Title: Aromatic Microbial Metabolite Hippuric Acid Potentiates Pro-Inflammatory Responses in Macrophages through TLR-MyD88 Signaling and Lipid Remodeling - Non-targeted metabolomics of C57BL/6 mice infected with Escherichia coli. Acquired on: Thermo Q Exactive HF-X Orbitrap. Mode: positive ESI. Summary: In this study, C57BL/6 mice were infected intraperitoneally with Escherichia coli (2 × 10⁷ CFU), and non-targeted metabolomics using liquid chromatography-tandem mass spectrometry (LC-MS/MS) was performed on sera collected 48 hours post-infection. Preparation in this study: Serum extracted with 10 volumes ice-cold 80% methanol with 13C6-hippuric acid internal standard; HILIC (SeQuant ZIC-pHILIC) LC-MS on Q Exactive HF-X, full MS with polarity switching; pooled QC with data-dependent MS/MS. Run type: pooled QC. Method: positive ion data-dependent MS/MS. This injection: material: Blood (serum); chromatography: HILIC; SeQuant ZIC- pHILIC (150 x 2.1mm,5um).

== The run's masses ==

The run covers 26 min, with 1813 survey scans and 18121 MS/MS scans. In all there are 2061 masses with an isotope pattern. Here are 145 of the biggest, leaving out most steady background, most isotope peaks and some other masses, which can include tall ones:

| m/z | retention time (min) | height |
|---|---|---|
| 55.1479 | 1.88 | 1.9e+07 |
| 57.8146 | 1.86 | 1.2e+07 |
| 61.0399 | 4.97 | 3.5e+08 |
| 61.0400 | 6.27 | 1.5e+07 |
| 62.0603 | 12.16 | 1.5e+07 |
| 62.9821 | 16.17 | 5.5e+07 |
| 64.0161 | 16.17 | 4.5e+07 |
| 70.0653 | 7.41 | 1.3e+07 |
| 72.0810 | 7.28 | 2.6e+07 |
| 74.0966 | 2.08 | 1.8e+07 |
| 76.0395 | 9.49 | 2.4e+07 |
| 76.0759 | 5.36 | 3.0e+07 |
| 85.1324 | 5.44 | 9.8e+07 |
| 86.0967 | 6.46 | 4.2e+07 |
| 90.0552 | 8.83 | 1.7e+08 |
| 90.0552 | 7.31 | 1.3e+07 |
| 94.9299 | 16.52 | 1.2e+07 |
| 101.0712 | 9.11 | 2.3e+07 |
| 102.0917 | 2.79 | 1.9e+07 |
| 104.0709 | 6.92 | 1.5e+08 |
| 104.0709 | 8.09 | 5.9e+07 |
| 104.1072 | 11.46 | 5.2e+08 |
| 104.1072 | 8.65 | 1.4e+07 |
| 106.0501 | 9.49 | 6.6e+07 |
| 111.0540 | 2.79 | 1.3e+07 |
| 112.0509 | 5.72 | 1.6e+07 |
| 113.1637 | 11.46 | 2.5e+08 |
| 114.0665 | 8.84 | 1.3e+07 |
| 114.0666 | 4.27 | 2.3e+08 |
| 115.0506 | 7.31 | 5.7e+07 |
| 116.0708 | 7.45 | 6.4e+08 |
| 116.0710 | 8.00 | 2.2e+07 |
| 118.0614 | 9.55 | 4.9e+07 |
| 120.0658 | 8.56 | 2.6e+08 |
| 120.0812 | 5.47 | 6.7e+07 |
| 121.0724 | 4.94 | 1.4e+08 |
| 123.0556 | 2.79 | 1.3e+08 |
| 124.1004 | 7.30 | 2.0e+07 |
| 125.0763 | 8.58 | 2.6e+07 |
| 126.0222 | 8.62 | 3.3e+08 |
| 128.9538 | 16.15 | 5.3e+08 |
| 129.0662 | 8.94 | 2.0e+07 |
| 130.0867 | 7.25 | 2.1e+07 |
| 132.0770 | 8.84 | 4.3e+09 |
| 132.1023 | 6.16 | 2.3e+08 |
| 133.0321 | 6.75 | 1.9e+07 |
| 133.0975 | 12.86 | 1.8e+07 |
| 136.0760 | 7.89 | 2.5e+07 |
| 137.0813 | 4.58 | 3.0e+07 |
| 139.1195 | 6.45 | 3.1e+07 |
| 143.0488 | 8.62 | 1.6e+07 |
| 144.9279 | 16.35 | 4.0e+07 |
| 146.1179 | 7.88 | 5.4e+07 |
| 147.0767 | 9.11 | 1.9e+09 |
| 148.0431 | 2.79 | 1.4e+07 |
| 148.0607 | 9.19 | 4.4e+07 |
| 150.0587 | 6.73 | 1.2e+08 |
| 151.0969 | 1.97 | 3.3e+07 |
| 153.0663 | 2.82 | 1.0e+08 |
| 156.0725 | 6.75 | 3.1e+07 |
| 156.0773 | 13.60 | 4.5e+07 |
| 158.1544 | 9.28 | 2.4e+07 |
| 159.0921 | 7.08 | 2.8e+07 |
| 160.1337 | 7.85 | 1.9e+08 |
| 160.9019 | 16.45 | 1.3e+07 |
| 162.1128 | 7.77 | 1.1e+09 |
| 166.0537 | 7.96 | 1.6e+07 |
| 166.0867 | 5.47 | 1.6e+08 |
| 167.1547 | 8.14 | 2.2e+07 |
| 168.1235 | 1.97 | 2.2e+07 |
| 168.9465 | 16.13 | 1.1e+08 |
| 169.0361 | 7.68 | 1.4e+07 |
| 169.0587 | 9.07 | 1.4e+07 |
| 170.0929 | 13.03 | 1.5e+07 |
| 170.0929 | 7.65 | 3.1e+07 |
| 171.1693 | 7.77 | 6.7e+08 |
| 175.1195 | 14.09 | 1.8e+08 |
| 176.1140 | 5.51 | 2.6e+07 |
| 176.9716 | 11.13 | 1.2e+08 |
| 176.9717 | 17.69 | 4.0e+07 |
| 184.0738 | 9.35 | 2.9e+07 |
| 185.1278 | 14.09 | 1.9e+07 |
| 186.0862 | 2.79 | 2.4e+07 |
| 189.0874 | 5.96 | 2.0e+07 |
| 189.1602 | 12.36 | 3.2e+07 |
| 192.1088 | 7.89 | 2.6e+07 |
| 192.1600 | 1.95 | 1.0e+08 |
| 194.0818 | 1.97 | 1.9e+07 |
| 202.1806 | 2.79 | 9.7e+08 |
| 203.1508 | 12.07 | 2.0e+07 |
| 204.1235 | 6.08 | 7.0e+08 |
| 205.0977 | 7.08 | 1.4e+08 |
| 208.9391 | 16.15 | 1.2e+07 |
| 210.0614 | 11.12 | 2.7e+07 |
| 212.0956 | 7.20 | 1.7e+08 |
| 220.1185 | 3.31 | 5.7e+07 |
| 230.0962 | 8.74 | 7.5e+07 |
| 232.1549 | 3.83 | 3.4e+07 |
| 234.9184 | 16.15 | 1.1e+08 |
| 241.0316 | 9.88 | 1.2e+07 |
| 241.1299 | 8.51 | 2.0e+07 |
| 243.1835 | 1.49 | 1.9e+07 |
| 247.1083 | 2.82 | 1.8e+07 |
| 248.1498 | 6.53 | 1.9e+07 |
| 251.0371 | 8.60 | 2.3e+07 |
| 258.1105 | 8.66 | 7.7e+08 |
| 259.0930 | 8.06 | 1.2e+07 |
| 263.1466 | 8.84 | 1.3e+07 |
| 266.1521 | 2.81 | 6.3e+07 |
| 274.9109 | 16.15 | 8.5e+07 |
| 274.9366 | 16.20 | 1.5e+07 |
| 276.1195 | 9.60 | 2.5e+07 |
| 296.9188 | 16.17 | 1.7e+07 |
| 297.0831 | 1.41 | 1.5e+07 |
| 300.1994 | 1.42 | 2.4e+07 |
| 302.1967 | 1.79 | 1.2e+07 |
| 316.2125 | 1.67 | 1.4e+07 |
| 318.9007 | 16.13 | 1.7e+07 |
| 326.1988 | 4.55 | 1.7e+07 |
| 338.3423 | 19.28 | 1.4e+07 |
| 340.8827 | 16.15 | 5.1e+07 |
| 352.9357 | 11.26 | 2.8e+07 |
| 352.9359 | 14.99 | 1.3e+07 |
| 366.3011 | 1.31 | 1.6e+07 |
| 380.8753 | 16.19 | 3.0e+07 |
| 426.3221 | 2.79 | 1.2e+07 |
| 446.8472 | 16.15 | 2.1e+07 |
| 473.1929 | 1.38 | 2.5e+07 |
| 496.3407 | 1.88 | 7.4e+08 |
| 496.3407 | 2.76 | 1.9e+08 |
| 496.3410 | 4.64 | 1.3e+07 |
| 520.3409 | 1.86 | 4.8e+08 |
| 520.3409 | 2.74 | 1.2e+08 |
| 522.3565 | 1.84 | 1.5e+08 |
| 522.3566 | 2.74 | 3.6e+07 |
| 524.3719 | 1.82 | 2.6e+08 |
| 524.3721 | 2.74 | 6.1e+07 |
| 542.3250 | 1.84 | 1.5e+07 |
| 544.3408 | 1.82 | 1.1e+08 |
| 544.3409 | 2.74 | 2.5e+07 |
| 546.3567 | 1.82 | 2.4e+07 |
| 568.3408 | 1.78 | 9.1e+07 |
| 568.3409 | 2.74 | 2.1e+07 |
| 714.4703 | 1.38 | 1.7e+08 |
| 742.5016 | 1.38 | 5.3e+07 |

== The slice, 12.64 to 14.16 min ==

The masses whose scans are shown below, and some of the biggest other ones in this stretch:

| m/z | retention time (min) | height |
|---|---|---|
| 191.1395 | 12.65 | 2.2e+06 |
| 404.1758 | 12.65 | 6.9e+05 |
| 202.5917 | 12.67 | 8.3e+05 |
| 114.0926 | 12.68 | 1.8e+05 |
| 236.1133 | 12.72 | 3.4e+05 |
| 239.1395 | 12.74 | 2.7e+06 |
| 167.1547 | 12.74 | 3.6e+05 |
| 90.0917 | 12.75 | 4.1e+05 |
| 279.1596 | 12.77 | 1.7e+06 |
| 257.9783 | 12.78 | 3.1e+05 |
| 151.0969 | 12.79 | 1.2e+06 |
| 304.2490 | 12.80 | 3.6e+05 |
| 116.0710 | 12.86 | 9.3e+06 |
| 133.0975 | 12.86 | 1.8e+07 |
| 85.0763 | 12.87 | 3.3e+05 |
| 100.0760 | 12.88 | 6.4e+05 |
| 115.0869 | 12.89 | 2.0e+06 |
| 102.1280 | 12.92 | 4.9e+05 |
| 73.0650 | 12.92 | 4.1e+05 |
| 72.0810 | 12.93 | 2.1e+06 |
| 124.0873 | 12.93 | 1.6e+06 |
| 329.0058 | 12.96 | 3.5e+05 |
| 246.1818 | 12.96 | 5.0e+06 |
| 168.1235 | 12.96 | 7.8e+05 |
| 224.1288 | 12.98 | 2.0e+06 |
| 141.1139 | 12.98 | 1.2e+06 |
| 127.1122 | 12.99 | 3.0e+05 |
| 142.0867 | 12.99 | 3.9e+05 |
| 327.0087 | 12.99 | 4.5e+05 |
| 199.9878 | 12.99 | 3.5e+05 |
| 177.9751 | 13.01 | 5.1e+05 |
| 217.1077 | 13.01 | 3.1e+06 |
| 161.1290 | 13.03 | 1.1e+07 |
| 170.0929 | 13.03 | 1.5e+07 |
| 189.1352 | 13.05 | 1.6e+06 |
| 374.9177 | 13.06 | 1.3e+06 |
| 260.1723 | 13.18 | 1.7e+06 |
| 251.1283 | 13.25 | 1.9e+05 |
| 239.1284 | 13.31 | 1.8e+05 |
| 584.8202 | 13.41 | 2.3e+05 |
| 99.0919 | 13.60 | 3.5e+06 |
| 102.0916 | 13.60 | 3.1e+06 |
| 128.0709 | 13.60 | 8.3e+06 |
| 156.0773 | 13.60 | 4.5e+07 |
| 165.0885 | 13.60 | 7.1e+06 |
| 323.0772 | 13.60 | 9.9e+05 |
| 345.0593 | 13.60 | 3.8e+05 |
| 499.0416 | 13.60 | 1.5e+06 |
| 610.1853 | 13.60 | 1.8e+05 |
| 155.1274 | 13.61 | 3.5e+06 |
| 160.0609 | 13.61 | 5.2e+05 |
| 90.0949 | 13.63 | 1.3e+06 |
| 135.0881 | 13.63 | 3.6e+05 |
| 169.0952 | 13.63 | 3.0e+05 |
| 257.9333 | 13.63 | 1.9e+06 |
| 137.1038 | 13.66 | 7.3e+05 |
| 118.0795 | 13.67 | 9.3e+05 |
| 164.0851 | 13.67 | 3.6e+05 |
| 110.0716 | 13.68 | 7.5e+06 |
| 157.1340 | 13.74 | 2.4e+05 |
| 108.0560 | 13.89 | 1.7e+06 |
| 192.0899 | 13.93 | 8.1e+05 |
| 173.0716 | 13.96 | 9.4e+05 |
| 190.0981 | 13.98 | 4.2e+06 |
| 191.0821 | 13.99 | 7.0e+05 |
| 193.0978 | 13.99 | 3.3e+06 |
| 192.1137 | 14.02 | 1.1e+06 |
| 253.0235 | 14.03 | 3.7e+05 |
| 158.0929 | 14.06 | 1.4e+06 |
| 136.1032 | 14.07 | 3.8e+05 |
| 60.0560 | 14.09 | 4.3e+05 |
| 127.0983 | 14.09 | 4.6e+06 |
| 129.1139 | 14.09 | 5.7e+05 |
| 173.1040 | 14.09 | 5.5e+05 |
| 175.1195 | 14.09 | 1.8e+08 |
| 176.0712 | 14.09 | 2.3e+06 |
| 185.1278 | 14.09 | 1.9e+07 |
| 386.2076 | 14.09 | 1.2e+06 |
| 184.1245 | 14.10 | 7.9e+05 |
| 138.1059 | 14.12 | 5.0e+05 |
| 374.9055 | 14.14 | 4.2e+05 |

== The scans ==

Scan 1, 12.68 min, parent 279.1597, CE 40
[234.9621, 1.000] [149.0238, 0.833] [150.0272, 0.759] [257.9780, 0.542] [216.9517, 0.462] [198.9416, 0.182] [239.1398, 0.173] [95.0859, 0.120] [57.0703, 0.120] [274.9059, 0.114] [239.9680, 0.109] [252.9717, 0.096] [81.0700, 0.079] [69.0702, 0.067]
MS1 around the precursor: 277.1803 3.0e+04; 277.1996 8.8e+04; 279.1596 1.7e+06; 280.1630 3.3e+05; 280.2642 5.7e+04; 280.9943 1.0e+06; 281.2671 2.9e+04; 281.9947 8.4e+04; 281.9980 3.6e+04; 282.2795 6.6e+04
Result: Best ion formula, uncertain: C16H23O4+. Some main peaks are unassigned, so the spectrum may be mixed.

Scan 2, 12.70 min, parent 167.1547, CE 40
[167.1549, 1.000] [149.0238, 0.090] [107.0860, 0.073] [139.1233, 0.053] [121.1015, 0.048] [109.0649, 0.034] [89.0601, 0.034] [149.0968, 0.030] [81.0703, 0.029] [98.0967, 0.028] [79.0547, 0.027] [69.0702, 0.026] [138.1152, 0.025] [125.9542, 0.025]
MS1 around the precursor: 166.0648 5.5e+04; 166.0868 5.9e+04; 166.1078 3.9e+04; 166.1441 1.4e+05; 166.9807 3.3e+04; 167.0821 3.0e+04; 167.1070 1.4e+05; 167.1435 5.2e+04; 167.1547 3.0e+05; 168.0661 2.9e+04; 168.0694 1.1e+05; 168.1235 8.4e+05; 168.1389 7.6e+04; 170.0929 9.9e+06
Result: Composition C10H19N2+; not identified further.
Peak formulas, by exact mass:
- m/z 69.0702 C5H9+
- m/z 79.0547 C6H7+
- m/z 81.0703 C6H9+
- m/z 98.0967 C6H12N+
- m/z 107.0860 C8H11+
- m/z 121.1015 C9H13+
- m/z 139.1233 C8H15N2+
- m/z 167.1549 precursor

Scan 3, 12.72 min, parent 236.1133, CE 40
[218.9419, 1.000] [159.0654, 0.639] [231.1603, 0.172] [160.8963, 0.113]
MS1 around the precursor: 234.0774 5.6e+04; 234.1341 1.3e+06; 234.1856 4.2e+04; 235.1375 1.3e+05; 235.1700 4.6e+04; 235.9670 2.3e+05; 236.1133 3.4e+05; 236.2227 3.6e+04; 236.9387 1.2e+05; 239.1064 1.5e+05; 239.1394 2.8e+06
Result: Best ion formula, uncertain: C9H18NO6+.

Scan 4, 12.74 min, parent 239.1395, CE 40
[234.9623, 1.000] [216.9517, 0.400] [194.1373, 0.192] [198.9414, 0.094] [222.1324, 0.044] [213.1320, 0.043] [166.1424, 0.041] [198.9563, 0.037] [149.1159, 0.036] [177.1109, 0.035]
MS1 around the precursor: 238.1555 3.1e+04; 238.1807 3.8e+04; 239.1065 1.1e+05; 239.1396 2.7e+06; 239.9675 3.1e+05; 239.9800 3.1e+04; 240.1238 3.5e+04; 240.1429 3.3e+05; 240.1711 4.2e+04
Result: Best ion formula, uncertain: C12H19N2O3+. Another ion of the same compound would help confirm this. Some main peaks are unassigned, so the spectrum may be mixed.

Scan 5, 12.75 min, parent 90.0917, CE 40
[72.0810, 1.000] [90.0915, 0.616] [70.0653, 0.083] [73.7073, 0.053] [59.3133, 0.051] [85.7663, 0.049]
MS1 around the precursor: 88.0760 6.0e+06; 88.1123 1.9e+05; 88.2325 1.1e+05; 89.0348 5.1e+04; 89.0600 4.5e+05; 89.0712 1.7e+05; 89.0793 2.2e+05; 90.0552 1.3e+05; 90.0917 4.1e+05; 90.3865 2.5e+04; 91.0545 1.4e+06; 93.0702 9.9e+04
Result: [M+H]+ of C4H11NO; a weak lead is Dimethylethanolamine, CN(C)CCO or something close to it. Class: Organonitrogen compounds.
Peak formulas, by exact mass:
- m/z 72.0810 C4H10N+
- m/z 90.0915 precursor
Candidates for C4H11NO [M+H]+, with the chance of each:
- 0.45 Dimethylethanolamine, CN(C)CCO
- 0.55 not listed

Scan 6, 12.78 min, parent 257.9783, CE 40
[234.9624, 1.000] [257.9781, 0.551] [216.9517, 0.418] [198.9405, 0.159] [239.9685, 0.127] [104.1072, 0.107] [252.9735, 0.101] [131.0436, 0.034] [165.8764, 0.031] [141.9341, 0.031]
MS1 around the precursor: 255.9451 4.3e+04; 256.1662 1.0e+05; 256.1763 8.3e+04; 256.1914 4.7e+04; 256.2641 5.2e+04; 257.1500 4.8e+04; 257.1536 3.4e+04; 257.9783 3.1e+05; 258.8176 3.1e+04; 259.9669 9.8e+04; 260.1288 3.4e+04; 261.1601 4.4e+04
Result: Likely inorganic or metal-containing ion.

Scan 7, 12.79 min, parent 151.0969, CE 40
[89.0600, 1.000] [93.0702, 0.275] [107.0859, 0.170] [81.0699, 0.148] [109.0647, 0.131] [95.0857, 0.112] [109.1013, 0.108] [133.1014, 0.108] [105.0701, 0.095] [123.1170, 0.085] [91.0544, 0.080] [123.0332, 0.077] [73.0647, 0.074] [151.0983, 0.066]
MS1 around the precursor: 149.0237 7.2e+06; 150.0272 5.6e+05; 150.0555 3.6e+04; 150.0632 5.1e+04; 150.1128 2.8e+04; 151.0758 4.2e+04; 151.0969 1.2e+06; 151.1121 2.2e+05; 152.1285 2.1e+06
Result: Likely formula C6H14O4 ([M+H]+, ion C6H15O4+).

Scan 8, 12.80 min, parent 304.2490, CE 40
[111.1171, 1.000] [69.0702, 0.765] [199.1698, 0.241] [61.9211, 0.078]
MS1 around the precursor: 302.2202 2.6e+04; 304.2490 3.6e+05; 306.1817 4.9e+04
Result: [M+NH4]+ of C16H30O4; probably 2,2,4-Trimethyl-1,3-pentadienol diisobutyrate, CC(C)C(=O)OCC(C)(C)C(OC(=O)C(C)C)C(C)C or a near isomer. Class: Carboxylic acids and derivatives.
Peak formulas, by exact mass:
- m/z 69.0702 C5H9+
- m/z 111.1171 C8H15+
- m/z 199.1698 C12H23O2+
Candidates for C16H30O4 [M+NH4]+, with the chance of each:
- 0.45 2,2,4-Trimethyl-1,3-pentadienol diisobutyrate, CC(C)C(=O)OCC(C)(C)C(OC(=O)C(C)C)C(C)C
- 0.55 not listed

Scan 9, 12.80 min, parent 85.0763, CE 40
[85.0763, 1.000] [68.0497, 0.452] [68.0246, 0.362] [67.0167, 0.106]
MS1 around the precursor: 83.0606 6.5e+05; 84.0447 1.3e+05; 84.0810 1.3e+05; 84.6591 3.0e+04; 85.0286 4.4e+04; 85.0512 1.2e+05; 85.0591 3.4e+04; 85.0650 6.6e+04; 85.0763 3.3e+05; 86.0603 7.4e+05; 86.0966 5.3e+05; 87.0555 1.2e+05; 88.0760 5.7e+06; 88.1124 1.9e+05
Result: Composition C4H9N2+; not identified further. Possibly formed in the source.

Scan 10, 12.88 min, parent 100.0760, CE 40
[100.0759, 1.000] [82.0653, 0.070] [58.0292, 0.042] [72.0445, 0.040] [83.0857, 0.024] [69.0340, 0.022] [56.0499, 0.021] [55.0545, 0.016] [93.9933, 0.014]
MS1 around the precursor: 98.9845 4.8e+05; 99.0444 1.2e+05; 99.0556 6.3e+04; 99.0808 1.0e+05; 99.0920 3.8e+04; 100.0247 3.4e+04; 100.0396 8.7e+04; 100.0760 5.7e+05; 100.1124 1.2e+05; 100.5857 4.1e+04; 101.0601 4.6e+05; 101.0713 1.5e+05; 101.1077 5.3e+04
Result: Composition C5H10NO+; not identified further.
Peak formulas, by exact mass:
- m/z 55.0545 C4H7+
- m/z 56.0499 C3H6N+
- m/z 58.0292 C2H4NO+
- m/z 69.0340 C4H5O+
- m/z 72.0445 C3H6NO+
- m/z 82.0653 C5H8N+
- m/z 100.0759 precursor

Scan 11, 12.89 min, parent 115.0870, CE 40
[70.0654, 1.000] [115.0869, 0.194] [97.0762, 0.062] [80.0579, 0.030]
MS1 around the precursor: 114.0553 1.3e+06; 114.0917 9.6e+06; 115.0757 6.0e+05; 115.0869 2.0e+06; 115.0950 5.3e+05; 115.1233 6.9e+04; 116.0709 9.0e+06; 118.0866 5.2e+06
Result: Likely formula C5H10N2O ([M+H]+, ion C5H11N2O+). Class: Carboxylic acids and derivatives.
Peak formulas, by exact mass:
- m/z 70.0654 C4H8N+
- m/z 97.0762 C5H9N2+
- m/z 115.0869 precursor
Candidates, with the chance of each:
- 0.37 3-aminopiperidin-2-one, NC1CCCNC1=O as [M+H]+
- 0.06 prolinamide, NC(=O)C1CCCN1 as [M+H]+
- 0.05 Ornithine, NCCCC(N)C(=O)O as [M+H-H2O]+
- 0.52 not listed

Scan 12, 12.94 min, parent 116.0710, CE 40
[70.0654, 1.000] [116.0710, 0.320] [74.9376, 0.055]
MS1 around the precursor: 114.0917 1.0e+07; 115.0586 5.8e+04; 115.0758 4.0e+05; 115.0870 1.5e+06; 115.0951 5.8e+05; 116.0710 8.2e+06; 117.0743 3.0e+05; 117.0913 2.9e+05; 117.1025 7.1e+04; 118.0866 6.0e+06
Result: Composition C5H10NO2+; not identified further. Class: Carboxylic acids and derivatives. Possibly formed in the source.
Peak formulas, by exact mass:
- m/z 70.0654 C4H8N+
- m/z 116.0710 precursor

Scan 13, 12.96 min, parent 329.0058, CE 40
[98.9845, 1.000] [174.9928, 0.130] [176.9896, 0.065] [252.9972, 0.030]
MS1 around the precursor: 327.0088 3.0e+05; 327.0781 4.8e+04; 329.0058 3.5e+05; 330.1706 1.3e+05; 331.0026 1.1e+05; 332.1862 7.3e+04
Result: Best ion formula, uncertain: C9H19Cl3O4P+. Class: Organic phosphoric acids and derivatives. The selected precursor is its M+2 isotope peak.

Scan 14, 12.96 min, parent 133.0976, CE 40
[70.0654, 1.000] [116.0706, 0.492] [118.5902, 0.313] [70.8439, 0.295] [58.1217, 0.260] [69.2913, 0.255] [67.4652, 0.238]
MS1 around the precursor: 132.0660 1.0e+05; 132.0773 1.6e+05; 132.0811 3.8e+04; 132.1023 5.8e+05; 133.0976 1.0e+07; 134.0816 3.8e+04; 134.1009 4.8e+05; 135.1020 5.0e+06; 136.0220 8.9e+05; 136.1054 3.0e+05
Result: Likely Ornithine, NCCCC(N)C(=O)O (C5H12N2O2, [M+H]+). Class: Carboxylic acids and derivatives.
Peak formulas, by exact mass:
- m/z 70.0654 C4H8N+
- m/z 116.0706 C5H10NO2+
Candidates for C5H12N2O2 [M+H]+, with the chance of each:
- 0.83 Ornithine, NCCCC(N)C(=O)O
- 0.17 not listed

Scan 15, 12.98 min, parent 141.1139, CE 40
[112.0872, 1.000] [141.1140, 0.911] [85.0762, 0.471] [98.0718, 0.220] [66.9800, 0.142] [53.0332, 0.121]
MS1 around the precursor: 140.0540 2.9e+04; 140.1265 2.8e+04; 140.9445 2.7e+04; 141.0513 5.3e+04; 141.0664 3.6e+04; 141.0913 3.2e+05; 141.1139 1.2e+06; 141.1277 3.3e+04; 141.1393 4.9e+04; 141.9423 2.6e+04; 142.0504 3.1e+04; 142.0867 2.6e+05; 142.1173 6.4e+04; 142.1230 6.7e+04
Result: [M+H]+ of C6H12N4; a weak lead is Methenamine, C1N2CN3CN1CN(C2)C3 or something close to it.
Peak formulas, by exact mass:
- m/z 85.0762 C4H9N2+
- m/z 98.0718 C4H8N3+
- m/z 112.0872 C5H10N3+
- m/z 141.1140 precursor
Candidates for C6H12N4 [M+H]+, with the chance of each:
- 0.48 Methenamine, C1N2CN3CN1CN(C2)C3
- 0.29 1,3,5,7-tetrazatricyclo[5.1.1.13,5]decane, C1N2CN1CN1CN(C1)C2
- 0.04 1,3,5-triazatricyclo[3.3.1.03,7]nonan-7-amine, NC12CN3CN(CN1C3)C2
- 0.19 not listed

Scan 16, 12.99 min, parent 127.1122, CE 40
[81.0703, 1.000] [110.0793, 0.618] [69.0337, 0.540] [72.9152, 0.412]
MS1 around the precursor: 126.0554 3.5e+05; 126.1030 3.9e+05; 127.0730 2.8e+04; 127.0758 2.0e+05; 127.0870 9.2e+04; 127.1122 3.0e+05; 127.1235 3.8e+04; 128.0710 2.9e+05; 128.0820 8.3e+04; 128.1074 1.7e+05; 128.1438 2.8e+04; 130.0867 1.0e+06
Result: Composition C8H15O+; not identified further.
Peak formulas, by exact mass:
- m/z 69.0337 C4H5O+
- m/z 81.0703 C6H9+

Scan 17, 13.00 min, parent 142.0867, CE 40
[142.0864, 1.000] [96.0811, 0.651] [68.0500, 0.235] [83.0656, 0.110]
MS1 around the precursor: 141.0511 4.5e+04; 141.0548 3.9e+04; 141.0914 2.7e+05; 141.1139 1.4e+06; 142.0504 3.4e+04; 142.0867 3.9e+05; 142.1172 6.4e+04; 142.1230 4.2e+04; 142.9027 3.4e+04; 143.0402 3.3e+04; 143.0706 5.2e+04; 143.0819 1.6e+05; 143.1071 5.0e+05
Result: Composition C7H12NO2+; not identified further. Class: Carboxylic acids and derivatives.
Peak formulas, by exact mass:
- m/z 68.0500 C4H6N+
- m/z 96.0811 C6H10N+
- m/z 142.0864 precursor
Candidates for C7H11NO2 [M+H]+, with the chance of each:
- 0.13 2-azabicyclo[2.2.1]heptane-3-carboxylic acid, O=C(O)C1NC2CCC1C2
- 0.87 not listed

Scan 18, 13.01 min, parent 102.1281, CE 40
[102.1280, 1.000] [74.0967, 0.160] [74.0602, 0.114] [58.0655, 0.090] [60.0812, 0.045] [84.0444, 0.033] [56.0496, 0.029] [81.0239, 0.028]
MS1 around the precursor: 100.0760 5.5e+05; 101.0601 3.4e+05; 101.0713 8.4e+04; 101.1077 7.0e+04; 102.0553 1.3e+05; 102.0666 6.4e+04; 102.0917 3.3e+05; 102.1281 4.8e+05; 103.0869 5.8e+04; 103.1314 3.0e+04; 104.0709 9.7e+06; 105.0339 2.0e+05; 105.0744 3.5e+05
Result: Likely formula C6H15N ([M+H]+, ion C6H16N+). Class: Organonitrogen compounds. The spectrum may be mixed.
Peak formulas, by exact mass:
- m/z 58.0655 C3H8N+
- m/z 60.0812 C3H10N+
- m/z 74.0967 C4H12N+
- m/z 102.1280 precursor
Candidates for C6H15N [M+H]+, with the chance of each:
- 0.41 Triethylamine, CCN(CC)CC
- 0.59 not listed

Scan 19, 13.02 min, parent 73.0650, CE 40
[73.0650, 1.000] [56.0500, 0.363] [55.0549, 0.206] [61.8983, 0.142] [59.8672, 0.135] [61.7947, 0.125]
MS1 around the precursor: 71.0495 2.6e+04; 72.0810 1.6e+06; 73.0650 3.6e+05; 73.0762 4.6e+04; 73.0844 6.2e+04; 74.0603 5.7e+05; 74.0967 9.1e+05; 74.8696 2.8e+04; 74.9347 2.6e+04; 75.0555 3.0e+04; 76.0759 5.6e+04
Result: Likely formula C4H8O ([M+H]+, ion C4H9O+).

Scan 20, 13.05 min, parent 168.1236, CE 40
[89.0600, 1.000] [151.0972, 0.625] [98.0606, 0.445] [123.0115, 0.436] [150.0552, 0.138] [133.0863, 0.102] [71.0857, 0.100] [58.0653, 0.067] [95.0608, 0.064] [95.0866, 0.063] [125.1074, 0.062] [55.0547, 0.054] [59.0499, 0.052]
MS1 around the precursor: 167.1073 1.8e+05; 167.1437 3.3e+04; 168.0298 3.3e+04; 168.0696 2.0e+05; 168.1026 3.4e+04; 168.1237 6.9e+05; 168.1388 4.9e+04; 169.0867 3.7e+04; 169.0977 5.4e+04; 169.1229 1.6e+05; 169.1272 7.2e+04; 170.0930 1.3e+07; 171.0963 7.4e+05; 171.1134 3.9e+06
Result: Composition C6H18NO4+; not identified further. Class: Organooxygen compounds.
Peak formulas, by exact mass:
- m/z 55.0547 C4H7+
- m/z 59.0499 C3H7O+
- m/z 71.0857 C5H11+
- m/z 89.0600 C4H9O2+
- m/z 133.0863 C6H13O3+
- m/z 151.0972 C6H15O4+

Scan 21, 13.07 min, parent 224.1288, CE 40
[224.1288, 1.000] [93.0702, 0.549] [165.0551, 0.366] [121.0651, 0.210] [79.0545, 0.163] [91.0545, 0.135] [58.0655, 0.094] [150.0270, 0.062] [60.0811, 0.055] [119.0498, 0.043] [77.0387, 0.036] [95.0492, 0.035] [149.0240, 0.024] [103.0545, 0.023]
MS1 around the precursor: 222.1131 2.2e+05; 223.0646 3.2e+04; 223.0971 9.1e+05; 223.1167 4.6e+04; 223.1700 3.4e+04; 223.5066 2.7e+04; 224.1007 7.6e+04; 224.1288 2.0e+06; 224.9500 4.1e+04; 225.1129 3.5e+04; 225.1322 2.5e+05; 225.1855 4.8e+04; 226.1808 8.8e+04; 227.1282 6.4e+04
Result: Composition C12H18NO3+; not identified further.
Peak formulas, by exact mass:
- m/z 58.0655 C3H8N+
- m/z 60.0811 C3H10N+
- m/z 77.0387 C6H5+
- m/z 79.0545 C6H7+
- m/z 91.0545 C7H7+
- m/z 93.0702 C7H9+
- m/z 95.0492 C6H7O+
- m/z 103.0545 C8H7+
- m/z 119.0498 C8H7O+
- m/z 121.0651 C8H9O+
- m/z 165.0551 C9H9O3+
- m/z 224.1288 precursor
Candidates for C12H18NO3 [M]+, with the chance of each:
- 0.10 tyrosine betaine, C[N+](C)(C)C(Cc1ccc(O)cc1)C(=O)O
- 0.05 C[N+](C)(C)CC(OC(=O)O)c1ccccc1 (in silico)
- 0.85 not listed

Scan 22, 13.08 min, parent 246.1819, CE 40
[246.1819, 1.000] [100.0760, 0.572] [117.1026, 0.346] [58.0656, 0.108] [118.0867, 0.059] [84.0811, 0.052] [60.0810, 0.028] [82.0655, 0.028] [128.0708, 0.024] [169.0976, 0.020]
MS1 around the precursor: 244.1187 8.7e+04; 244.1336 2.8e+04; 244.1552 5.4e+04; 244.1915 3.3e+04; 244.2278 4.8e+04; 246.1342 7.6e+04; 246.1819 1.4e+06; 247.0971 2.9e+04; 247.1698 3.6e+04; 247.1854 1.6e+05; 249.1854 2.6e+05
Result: Likely formula C11H24N3O3 ([M]+, ion C11H24N3O3+). Class: Carboxylic acids and derivatives.
Peak formulas, by exact mass:
- m/z 58.0656 C3H8N+
- m/z 60.0810 C3H10N+
- m/z 82.0655 C5H8N+
- m/z 84.0811 C5H10N+
- m/z 100.0760 C5H10NO+
- m/z 117.1026 C5H13N2O+
- m/z 118.0867 C5H12NO2+
- m/z 128.0708 C6H10NO2+
- m/z 246.1819 precursor
Candidates for C11H24N3O3 [M]+, with the chance of each:
- 0.22 C[N+](C)(C)CC(=O)NCCCCC(N)C(=O)O
- 0.12 C[N+](C)(C)CC(=O)NC(CCCCN)C(=O)O (in silico)
- 0.66 not listed

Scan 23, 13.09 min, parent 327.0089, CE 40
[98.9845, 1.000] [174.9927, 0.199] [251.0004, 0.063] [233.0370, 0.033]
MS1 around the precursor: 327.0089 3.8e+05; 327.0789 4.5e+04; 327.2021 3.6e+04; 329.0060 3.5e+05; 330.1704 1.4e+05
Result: Best ion formula, uncertain: C9H19Cl3O4P+. Class: Organic phosphoric acids and derivatives.

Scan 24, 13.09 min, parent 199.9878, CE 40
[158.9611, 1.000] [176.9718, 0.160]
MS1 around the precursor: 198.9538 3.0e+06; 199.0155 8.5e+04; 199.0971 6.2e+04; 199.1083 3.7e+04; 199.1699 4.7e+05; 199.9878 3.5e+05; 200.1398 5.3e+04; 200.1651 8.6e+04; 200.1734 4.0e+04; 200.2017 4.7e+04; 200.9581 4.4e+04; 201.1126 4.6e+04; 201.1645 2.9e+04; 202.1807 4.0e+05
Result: Best ion formula, uncertain: C3H8NO5P2+.
Peak formulas, by exact mass:
- m/z 158.9611 CH5O5P2+

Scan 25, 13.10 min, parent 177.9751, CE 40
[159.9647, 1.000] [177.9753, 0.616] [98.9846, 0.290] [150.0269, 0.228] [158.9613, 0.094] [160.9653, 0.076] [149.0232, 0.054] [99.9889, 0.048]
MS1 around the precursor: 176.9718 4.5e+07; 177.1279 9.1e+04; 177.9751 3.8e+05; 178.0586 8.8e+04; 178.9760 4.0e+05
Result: Composition CH7O6P2+; not identified further. The selected precursor is its M+1 isotope peak.

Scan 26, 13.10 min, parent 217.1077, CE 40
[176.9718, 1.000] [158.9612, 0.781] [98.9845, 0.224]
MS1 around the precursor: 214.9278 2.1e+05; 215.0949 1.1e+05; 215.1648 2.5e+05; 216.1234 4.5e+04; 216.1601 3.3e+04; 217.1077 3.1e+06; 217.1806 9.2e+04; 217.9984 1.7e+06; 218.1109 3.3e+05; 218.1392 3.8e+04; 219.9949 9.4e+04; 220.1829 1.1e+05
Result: Composition C10H17O5+; not identified further. Another ion of the same compound would help confirm this. Some main peaks are unassigned, so the spectrum may be mixed.

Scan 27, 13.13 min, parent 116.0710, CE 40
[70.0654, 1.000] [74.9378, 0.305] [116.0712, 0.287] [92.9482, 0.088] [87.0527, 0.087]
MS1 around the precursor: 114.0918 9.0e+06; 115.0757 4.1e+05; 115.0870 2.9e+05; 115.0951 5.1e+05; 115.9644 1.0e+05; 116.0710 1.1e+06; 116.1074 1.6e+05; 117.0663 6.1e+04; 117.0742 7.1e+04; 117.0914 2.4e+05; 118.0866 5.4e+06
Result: Elutes with scan 14, and the two masses fit one molecule, C5H12N2O2, as [M+H]+ there and [M+H-NH3]+ here. The ion is then C5H10NO2+.
Peak formulas, by exact mass:
- m/z 70.0654 C4H8N+
- m/z 116.0712 precursor

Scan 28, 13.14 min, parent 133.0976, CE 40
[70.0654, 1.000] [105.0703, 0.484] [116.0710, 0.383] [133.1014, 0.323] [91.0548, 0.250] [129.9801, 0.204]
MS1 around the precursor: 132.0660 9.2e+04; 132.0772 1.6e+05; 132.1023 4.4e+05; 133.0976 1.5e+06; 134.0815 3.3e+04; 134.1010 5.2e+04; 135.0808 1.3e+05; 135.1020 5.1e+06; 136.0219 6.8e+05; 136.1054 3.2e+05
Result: Likely formula C5H12N2O2 ([M+H]+, ion C5H13N2O2+). Class: Carboxylic acids and derivatives.
Peak formulas, by exact mass:
- m/z 70.0654 C4H8N+
- m/z 116.0710 C5H10NO2+
Candidates for C5H12N2O2 [M+H]+, with the chance of each:
- 0.24 2-(1-aminoethylamino)propanoic acid, CC(N)NC(C)C(=O)O
- 0.21 2-(2-aminoethylamino)propanoic acid, CC(NCCN)C(=O)O
- 0.05 Ornithine, NCCCC(N)C(=O)O
- 0.50 not listed

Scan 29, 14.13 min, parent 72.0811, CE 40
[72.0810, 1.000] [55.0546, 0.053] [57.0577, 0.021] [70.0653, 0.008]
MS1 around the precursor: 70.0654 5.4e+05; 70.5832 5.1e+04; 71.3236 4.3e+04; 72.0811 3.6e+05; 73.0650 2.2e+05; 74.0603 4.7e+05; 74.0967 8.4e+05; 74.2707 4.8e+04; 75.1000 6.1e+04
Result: Likely formula C4H9N ([M+H]+, ion C4H10N+).
Peak formulas, by exact mass:
- m/z 55.0546 C4H7+
- m/z 72.0810 precursor
Candidates for C4H9N [M+H]+, with the chance of each:
- 0.36 Pyrrolidine, C1CCNC1
- 0.04 N-methylprop-2-en-1-amine, C=CCNC
- 0.60 not listed

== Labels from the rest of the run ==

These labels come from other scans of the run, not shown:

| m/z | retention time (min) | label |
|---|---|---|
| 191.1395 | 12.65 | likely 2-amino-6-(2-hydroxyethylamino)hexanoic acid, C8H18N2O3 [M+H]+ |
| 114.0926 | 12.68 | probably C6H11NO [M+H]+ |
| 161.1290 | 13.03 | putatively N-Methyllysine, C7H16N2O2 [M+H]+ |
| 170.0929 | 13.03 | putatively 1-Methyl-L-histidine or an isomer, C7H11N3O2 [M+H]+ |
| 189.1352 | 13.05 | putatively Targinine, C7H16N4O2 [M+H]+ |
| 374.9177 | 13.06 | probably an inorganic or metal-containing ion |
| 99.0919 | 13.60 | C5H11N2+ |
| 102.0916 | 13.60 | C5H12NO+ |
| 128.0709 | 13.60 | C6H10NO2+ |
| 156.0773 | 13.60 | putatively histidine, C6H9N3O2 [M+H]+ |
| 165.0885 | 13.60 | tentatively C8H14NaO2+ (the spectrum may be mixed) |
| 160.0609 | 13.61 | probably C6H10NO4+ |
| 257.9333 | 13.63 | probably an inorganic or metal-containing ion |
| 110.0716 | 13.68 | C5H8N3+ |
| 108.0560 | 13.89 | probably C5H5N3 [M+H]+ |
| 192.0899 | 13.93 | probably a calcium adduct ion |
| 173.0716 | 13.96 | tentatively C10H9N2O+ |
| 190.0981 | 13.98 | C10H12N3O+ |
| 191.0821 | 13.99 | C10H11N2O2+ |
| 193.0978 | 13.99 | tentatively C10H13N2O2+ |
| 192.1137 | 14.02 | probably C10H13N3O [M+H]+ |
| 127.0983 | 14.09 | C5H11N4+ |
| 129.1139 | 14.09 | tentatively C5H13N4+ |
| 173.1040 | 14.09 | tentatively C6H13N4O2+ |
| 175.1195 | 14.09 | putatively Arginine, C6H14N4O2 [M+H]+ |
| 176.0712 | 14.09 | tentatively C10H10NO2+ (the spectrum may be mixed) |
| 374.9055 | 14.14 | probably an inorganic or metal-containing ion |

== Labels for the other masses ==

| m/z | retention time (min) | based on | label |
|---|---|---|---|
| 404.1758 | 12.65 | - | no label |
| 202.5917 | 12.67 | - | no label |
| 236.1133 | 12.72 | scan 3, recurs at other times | tentatively C9H18NO6+ (perhaps background, or a peak's tail) |
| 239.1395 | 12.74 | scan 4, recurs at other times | tentatively C12H19N2O3+ (the spectrum may be mixed) (perhaps background, or a peak's tail) |
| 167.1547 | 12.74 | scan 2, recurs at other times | C10H19N2+ (perhaps background, or a peak's tail) |
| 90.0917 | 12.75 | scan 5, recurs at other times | tentatively Dimethylethanolamine or an isomer, C4H11NO [M+H]+ (perhaps background, or a peak's tail) |
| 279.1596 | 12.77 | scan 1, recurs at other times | tentatively C16H23O4+ (the spectrum may be mixed) (perhaps background, or a peak's tail) |
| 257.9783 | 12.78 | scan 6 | probably an inorganic or metal-containing ion |
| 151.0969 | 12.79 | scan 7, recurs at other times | probably C6H14O4 [M+H]+ (perhaps background, or a peak's tail) |
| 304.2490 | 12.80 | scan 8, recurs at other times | likely 2,2,4-Trimethyl-1,3-pentadienol diisobutyrate or an isomer, C16H30O4 [M+NH4]+, usually a lab contaminant (perhaps background, or a peak's tail) |
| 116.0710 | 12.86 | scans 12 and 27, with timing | probably [M+H-NH3]+ of the molecule that gives 133.0975 (likely Ornithine) |
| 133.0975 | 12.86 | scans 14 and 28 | likely Ornithine, C5H12N2O2 [M+H]+ |
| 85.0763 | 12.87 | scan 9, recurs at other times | probably C4H9N2+ (perhaps background, or a peak's tail) |
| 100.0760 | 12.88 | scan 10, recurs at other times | C5H10NO+ (perhaps background, or a peak's tail) |
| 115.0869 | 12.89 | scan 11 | probably C5H10N2O [M+H]+ |
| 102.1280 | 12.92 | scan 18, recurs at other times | probably C6H15N [M+H]+ (the spectrum may be mixed) (perhaps background, or a peak's tail) |
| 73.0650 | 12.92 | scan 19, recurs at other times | probably C4H8O [M+H]+ (perhaps background, or a peak's tail) |
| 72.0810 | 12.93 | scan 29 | probably C4H9N [M+H]+ |
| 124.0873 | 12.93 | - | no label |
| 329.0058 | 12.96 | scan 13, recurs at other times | perhaps an isotope peak of C9H19Cl3O4P+ (perhaps background, or a peak's tail) |
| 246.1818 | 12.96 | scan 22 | probably C11H24N3O3 [M]+ |
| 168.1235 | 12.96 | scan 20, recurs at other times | C6H18NO4+ (perhaps background, or a peak's tail) |
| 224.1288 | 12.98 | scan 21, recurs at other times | C12H18NO3+ (perhaps background, or a peak's tail) |
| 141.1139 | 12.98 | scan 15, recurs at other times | tentatively Methenamine or an isomer, C6H12N4 [M+H]+, usually a lab contaminant (perhaps background, or a peak's tail) |
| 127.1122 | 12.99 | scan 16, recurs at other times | C8H15O+ (perhaps background, or a peak's tail) |
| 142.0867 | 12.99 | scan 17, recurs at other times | C7H12NO2+ (perhaps background, or a peak's tail) |
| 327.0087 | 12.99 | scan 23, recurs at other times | tentatively C9H19Cl3O4P+ (perhaps background, or a peak's tail) |
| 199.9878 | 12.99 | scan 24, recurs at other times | tentatively C3H8NO5P2+ (perhaps background, or a peak's tail) |
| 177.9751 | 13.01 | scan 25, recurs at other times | perhaps an isotope peak of CH7O6P2+ (perhaps background, or a peak's tail) |
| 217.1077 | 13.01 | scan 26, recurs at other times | probably C10H17O5+ (the spectrum may be mixed) (perhaps background, or a peak's tail) |
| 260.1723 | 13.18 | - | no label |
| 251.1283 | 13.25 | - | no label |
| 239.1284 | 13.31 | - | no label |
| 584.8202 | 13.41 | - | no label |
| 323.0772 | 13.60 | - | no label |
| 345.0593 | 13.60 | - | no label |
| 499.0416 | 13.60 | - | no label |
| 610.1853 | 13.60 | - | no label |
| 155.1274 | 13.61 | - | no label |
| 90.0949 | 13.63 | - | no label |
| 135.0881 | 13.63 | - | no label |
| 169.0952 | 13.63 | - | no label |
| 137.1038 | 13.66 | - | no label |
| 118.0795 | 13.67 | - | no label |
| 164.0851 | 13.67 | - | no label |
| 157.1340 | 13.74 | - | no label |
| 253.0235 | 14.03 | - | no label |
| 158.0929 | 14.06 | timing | probably [M+H-NH3]+ of the molecule that gives 175.1195 (putatively Arginine) |
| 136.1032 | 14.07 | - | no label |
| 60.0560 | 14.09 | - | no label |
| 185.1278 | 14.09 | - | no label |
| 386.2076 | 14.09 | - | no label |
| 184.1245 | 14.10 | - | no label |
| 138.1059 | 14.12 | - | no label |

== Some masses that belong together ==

- At 12.86 min, 2 masses probably come from one molecule, likely Ornithine (C5H12N2O2): 133.0975 [M+H]+ and 116.0710 [M+H-NH3]+.
- At 14.09 min, 2 masses probably come from one molecule, putatively Arginine (C6H14N4O2): 175.1195 [M+H]+ and 158.0929 [M+H-NH3]+.